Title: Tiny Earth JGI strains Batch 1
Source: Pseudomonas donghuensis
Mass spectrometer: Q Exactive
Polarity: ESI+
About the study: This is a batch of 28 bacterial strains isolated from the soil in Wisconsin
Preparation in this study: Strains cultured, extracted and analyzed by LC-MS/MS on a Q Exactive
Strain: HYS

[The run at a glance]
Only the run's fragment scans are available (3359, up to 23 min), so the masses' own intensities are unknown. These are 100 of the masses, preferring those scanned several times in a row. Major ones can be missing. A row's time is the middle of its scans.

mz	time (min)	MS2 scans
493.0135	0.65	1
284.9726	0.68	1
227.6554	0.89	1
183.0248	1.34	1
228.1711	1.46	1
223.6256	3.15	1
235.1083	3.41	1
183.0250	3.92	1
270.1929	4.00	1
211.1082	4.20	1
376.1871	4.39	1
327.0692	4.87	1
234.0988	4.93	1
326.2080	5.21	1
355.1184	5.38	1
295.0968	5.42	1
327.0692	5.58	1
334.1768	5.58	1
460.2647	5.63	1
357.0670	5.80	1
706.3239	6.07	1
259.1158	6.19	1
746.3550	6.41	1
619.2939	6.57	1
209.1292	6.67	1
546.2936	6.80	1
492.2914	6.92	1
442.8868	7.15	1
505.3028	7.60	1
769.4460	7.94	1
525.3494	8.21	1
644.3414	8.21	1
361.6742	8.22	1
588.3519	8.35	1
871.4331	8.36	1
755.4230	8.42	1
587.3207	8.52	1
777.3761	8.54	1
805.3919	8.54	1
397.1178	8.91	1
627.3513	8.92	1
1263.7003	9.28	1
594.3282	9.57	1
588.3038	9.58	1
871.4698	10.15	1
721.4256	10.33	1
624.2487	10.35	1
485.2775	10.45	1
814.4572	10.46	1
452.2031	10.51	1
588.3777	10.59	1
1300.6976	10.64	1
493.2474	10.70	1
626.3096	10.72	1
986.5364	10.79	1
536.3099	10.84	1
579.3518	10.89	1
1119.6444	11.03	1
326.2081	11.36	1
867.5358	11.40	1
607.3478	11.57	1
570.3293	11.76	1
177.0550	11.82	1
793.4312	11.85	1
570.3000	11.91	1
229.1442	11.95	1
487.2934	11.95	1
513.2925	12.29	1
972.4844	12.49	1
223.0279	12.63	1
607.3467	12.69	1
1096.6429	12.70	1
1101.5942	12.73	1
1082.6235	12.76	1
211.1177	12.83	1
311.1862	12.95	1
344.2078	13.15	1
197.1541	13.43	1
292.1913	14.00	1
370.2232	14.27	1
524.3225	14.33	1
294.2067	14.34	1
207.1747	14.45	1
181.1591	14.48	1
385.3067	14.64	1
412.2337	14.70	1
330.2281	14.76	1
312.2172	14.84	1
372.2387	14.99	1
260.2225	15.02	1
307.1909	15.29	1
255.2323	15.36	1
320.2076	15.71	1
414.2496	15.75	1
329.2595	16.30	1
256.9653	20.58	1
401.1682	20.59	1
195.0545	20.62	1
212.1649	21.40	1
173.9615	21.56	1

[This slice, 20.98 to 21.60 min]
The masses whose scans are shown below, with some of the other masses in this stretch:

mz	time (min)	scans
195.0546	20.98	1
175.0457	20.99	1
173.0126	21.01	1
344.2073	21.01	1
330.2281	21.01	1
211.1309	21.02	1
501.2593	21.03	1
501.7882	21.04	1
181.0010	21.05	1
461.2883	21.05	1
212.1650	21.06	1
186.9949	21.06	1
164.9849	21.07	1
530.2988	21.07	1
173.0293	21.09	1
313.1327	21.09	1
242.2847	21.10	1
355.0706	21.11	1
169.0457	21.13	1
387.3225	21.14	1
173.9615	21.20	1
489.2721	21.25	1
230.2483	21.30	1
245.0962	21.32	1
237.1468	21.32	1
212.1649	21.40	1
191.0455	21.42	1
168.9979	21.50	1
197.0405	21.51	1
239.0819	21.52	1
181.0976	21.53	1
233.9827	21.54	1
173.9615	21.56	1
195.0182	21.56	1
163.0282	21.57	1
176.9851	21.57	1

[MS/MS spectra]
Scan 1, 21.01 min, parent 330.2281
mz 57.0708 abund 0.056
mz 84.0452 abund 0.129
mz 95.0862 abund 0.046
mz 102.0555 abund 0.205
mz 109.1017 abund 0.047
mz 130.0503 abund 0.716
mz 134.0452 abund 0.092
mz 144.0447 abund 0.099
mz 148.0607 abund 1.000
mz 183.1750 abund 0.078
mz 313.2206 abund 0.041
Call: C17H31NO5, seen as [M+H]+. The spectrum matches glutamate dodecanoic acid, C(CCCC)CCCCCCC(=O)NC(CCC(=O)O)C(=O)O (MSI level 2). The spectrum does not place double bonds or branches.
Annotated peaks:
- m/z 57.0708 C4H9+
- m/z 84.0452 C4H6NO+
- m/z 95.0862 C7H11+
- m/z 102.0555 C4H8NO2+
- m/z 109.1017 C8H13+
- m/z 130.0503 C5H8NO3+
- m/z 148.0607 C5H10NO4+
- m/z 183.1750 C12H23O+

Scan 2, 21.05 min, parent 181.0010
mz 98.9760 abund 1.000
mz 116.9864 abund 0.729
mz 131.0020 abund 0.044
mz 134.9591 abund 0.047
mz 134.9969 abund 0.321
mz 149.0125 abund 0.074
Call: Reads as inorganic or metal-containing ion. Estimated probability 0.80.

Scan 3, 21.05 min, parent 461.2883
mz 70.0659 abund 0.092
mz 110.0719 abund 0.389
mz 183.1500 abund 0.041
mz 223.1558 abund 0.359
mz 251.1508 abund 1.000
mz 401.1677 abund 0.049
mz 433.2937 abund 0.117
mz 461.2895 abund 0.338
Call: Losses from the precursor: CO to 433.2937. Low-mass fragments fit 110.0719 C5H8N3+. Commonly read as 110.0719 (histidine immonium), though other structures fit. Candidate ion formulas, none certain: C23H37N6O4+, score 0.18. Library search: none.

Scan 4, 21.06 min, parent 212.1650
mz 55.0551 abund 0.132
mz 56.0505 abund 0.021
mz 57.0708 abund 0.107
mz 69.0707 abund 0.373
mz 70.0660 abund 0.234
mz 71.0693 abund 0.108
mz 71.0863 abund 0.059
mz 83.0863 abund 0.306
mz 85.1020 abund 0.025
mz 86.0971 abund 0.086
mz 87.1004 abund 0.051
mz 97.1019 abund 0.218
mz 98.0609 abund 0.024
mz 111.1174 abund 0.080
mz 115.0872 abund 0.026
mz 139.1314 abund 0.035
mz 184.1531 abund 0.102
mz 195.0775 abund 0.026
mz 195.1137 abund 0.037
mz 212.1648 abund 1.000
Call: Composition C12H22NO2+; not identified further. Estimated probability 0.98.
Annotated peaks:
- m/z 55.0551 C4H7+
- m/z 56.0505 C3H6N+
- m/z 57.0708 C4H9+
- m/z 69.0707 C5H9+
- m/z 70.0660 C4H8N+
- m/z 71.0863 C5H11+
- m/z 83.0863 C6H11+
- m/z 85.1020 C6H13+
- m/z 86.0971 C5H12N+
- m/z 97.1019 C7H13+
- m/z 98.0609 C5H8NO+
- m/z 111.1174 C8H15+
- m/z 212.1648 C12H22NO2+ precursor

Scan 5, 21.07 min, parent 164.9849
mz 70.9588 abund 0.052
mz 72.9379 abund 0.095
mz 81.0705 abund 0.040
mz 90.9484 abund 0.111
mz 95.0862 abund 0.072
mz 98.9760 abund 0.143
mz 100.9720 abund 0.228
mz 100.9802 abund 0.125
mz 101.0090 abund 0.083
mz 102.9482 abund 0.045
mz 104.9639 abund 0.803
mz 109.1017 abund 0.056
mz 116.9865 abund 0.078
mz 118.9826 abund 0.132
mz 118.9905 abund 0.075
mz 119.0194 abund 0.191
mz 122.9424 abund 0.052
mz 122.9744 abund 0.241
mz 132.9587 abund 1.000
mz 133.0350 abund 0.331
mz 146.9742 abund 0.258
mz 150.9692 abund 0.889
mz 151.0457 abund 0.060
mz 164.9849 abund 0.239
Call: Reads as inorganic or metal-containing ion. Estimated probability 0.80.

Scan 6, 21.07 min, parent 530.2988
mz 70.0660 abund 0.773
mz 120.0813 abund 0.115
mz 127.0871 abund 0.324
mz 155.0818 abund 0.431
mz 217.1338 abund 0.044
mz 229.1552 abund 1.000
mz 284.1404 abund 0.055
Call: Tentatively CCC(C)C(NC(=O)C1CCCN1C(=O)C(Cc1ccccc1)NC(=O)C1CCCN1C(=O)CN)C(=O)O or a related isomer (C27H39N5O6, [M+H]+). Estimated probability 0.53. Likely class: Polypeptides.
Chance of each structure for C27H39N5O6 [M+H]+:
- CCC(C)C(NC(=O)C1CCCN1C(=O)C(Cc1ccccc1)NC(=O)C1CCCN1C(=O)CN)C(=O)O (0.31)
- CC(C)CC(NC(=O)C1CCCN1C(=O)C(Cc1ccccc1)NC(=O)C1CCCN1C(=O)CN)C(=O)O (0.21)
- something else (0.48)
Annotated peaks:
- m/z 70.0660 C4H8N+
- m/z 120.0813 C8H10N+
- m/z 127.0871 C6H11N2O+
- m/z 155.0818 C7H11N2O2+
- m/z 217.1338 C13H17N2O+
- m/z 229.1552 C11H21N2O3+
- m/z 284.1404 C16H18N3O2+

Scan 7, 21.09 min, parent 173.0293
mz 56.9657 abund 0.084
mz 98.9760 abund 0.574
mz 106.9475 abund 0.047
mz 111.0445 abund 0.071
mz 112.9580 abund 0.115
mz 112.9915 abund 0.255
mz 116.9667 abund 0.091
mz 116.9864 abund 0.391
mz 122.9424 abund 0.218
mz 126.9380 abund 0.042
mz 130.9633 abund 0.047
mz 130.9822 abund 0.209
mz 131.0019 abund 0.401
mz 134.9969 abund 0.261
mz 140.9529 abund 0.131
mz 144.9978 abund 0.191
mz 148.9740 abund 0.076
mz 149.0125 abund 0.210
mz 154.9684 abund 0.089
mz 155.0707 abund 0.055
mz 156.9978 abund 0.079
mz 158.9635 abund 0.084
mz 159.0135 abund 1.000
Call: Reads as magnesium adduct ion (MgC4H6N4ONa+). This scan alone may not settle the call. Estimated probability 0.82.

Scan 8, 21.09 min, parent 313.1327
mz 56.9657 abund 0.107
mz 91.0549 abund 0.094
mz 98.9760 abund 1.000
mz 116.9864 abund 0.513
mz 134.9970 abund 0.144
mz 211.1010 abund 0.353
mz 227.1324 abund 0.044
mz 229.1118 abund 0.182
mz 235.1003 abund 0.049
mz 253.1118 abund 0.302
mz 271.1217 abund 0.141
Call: Reads as calcium adduct ion (CaC14H25O5+). Estimated probability 0.69.

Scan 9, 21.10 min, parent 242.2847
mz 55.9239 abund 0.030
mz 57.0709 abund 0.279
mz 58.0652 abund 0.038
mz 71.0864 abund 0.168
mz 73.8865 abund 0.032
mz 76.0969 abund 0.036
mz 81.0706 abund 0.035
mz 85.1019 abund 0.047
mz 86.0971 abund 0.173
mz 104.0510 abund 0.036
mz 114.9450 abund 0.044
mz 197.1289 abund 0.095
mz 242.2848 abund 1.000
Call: Ion formula probably C16H36N+. This scan alone may not settle the call. Estimated probability 0.87.
Annotated peaks:
- m/z 57.0709 C4H9+
- m/z 58.0652 C3H8N+
- m/z 71.0864 C5H11+
- m/z 85.1019 C6H13+
- m/z 86.0971 C5H12N+
- m/z 242.2848 C16H36N+ precursor

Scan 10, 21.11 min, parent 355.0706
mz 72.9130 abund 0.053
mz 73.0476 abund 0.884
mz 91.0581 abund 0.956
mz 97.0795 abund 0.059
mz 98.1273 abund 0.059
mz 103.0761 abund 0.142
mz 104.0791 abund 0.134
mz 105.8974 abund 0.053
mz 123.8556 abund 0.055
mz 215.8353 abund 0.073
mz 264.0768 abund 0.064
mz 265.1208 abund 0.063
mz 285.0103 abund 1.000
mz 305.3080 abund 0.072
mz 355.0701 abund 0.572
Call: Reads as siloxane background ion. Estimated probability 0.95.

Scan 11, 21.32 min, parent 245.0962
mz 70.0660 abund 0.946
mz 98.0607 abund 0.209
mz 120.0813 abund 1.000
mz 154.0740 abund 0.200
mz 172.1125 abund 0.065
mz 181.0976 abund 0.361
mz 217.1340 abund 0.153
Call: Likely formula C10H16N2O3S ([M+H]+, ion C10H17N2O3S+). Estimated probability 0.97.
Chance of each structure for C10H16N2O3S [M+H]+:
- Cyclo(L-Pro-OMet), C[S+]([O-])CCC1NC(=O)C2CCCN2C1=O (0.33)
- something else (0.67)
Annotated peaks:
- m/z 70.0660 C4H8N+
- m/z 98.0607 C5H8NO+
- m/z 120.0813 C8H10N+
- m/z 154.0740 C7H10N2O2+•
- m/z 181.0976 C9H13N2O2+ loss of CH4OS

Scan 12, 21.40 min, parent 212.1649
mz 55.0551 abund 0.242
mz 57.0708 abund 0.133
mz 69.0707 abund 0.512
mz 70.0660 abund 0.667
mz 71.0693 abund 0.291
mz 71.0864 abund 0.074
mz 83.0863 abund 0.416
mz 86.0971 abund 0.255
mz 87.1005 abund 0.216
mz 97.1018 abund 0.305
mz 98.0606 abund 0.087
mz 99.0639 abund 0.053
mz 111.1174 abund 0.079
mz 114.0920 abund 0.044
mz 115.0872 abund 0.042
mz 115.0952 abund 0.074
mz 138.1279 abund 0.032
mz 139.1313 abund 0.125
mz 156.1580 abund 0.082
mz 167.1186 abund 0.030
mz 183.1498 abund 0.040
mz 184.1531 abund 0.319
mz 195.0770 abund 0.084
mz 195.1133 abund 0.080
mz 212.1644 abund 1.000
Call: Composition C12H22NO2+; not identified further. Estimated probability 0.98.
Annotated peaks:
- m/z 55.0551 C4H7+
- m/z 57.0708 C4H9+
- m/z 69.0707 C5H9+
- m/z 70.0660 C4H8N+
- m/z 71.0864 C5H11+
- m/z 83.0863 C6H11+
- m/z 86.0971 C5H12N+
- m/z 97.1018 C7H13+
- m/z 98.0606 C5H8NO+
- m/z 111.1174 C8H15+
- m/z 114.0920 C6H12NO+ loss of C6H10O
- m/z 138.1279 C9H16N+ loss of C3H6O2
- m/z 212.1644 C12H22NO2+ precursor

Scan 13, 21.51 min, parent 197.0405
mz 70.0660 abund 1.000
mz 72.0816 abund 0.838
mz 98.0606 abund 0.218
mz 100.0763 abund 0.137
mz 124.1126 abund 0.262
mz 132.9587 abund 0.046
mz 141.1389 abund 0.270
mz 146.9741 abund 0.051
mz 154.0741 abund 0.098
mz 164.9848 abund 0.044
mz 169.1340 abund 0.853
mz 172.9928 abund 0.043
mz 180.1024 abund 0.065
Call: Reads as inorganic or metal-containing ion. This scan alone may not settle the call. Estimated probability 0.78.

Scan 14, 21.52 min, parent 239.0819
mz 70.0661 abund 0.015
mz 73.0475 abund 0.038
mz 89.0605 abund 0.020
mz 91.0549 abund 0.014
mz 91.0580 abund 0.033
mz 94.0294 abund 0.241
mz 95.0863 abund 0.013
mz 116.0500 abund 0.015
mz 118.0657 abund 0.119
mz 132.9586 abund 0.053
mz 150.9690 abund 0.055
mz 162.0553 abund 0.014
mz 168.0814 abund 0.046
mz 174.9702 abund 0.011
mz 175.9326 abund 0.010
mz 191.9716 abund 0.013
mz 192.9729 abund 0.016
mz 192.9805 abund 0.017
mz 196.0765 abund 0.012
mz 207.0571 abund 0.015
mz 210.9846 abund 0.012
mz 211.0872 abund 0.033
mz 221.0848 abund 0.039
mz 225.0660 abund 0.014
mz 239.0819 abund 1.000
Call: Likely formula C14H10N2O2 ([M+H]+, ion C14H11N2O2+). Estimated probability 0.92.
Chance of each structure for C14H10N2O2 [M+H]+:
- 3-benzylpyrrolo[1,2-a]pyrazine-1,4-dione, O=C1N=C(Cc2ccccc2)C(=O)n2cccc21 (0.16)
- something else (0.84)
Annotated peaks:
- m/z 91.0549 C7H7+
- m/z 94.0294 C5H4NO+
- m/z 116.0500 C8H6N+
- m/z 118.0657 C8H8N+
- m/z 162.0553 C9H8NO2+ loss of C5H3N
- m/z 168.0814 C12H10N+ loss of C2HNO2
- m/z 196.0765 C13H10NO+ loss of HNCO
- m/z 211.0872 C13H11N2O+ loss of CO
- m/z 225.0660 C13H9N2O2+ loss of CH2
- m/z 239.0819 C14H11N2O2+ precursor

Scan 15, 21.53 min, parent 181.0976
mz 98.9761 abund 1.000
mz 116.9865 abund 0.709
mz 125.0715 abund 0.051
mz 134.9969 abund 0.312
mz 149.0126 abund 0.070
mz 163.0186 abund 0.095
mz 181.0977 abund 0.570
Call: Ion formula probably C9H13N2O2+. The call may need more than this one scan. Much of the strong signal is not assigned to this ion.

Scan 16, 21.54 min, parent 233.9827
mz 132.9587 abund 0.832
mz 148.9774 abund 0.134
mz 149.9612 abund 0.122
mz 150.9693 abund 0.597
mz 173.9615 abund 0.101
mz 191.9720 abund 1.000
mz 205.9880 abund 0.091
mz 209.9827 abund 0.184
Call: Reads as inorganic or metal-containing ion. Estimated probability 0.80.

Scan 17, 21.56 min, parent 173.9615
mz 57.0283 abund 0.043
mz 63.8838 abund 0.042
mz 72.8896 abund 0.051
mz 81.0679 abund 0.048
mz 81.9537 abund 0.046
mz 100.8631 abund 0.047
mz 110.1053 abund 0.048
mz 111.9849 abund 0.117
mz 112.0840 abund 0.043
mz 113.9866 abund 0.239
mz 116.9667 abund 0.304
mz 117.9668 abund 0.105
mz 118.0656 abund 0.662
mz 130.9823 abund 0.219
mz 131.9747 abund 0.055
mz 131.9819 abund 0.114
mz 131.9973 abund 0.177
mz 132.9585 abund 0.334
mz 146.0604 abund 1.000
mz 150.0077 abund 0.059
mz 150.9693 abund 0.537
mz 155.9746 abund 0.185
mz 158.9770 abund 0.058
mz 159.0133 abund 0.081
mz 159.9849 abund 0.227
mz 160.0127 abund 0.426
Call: Reads as inorganic or metal-containing ion. Estimated probability 0.80.

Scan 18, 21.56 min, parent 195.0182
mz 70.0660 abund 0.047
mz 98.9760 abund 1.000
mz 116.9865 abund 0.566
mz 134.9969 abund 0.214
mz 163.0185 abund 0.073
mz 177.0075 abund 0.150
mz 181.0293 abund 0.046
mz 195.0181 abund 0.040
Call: Reads as calcium adduct ion (CaC4H11O6+). Estimated probability 0.76.

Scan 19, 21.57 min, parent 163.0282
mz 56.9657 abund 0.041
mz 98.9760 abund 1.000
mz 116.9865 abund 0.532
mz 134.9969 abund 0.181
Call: Reads as inorganic or metal-containing ion. Estimated probability 0.80.

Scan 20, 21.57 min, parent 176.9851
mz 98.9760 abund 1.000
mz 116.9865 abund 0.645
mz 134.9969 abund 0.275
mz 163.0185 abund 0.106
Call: Reads as inorganic or metal-containing ion. Estimated probability 0.80.

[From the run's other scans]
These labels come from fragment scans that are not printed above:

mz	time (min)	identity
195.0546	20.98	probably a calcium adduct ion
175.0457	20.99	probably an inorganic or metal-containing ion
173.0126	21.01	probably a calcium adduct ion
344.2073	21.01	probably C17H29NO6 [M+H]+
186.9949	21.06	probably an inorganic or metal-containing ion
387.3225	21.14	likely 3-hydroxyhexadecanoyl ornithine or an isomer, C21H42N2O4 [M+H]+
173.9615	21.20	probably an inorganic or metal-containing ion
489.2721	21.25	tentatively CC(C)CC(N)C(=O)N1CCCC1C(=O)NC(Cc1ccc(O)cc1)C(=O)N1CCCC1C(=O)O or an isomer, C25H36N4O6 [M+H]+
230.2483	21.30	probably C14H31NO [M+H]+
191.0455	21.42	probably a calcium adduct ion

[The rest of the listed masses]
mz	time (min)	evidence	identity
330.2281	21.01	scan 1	putatively glutamate dodecanoic acid or an isomer, C17H31NO5 [M+H]+
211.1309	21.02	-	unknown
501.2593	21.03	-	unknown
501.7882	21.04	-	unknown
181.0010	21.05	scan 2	probably an inorganic or metal-containing ion
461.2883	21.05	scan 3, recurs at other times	unknown (perhaps background, or a peak's tail)
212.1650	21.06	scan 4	C12H22NO2+
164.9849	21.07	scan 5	probably an inorganic or metal-containing ion
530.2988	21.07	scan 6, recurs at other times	tentatively CCC(C)C(NC(=O)C1CCCN1C(=O)C(Cc1ccccc1)NC(=O)C1CCCN1C(=O)CN)C(=O)O or an isomer, C27H39N5O6 [M+H]+ (perhaps background, or a peak's tail)
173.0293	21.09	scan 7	probably a magnesium adduct ion
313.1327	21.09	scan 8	probably a calcium adduct ion
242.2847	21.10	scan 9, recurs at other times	tentatively C16H36N+ (perhaps background, or a peak's tail)
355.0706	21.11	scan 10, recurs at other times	probably a siloxane background ion (perhaps background, or a peak's tail)
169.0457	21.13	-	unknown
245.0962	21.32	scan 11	probably C10H16N2O3S [M+H]+
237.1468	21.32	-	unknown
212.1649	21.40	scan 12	C12H22NO2+
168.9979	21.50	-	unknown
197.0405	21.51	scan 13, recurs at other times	probably an inorganic or metal-containing ion (perhaps background, or a peak's tail)
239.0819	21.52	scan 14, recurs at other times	probably C14H10N2O2 [M+H]+ (perhaps background, or a peak's tail)
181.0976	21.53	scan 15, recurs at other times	tentatively C9H13N2O2+ (the spectrum may be mixed) (perhaps background, or a peak's tail)
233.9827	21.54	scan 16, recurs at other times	probably an inorganic or metal-containing ion (perhaps background, or a peak's tail)
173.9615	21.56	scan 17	probably an inorganic or metal-containing ion
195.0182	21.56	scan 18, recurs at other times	probably a calcium adduct ion (perhaps background, or a peak's tail)
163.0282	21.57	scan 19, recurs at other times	probably an inorganic or metal-containing ion (perhaps background, or a peak's tail)
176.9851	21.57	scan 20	probably an inorganic or metal-containing ion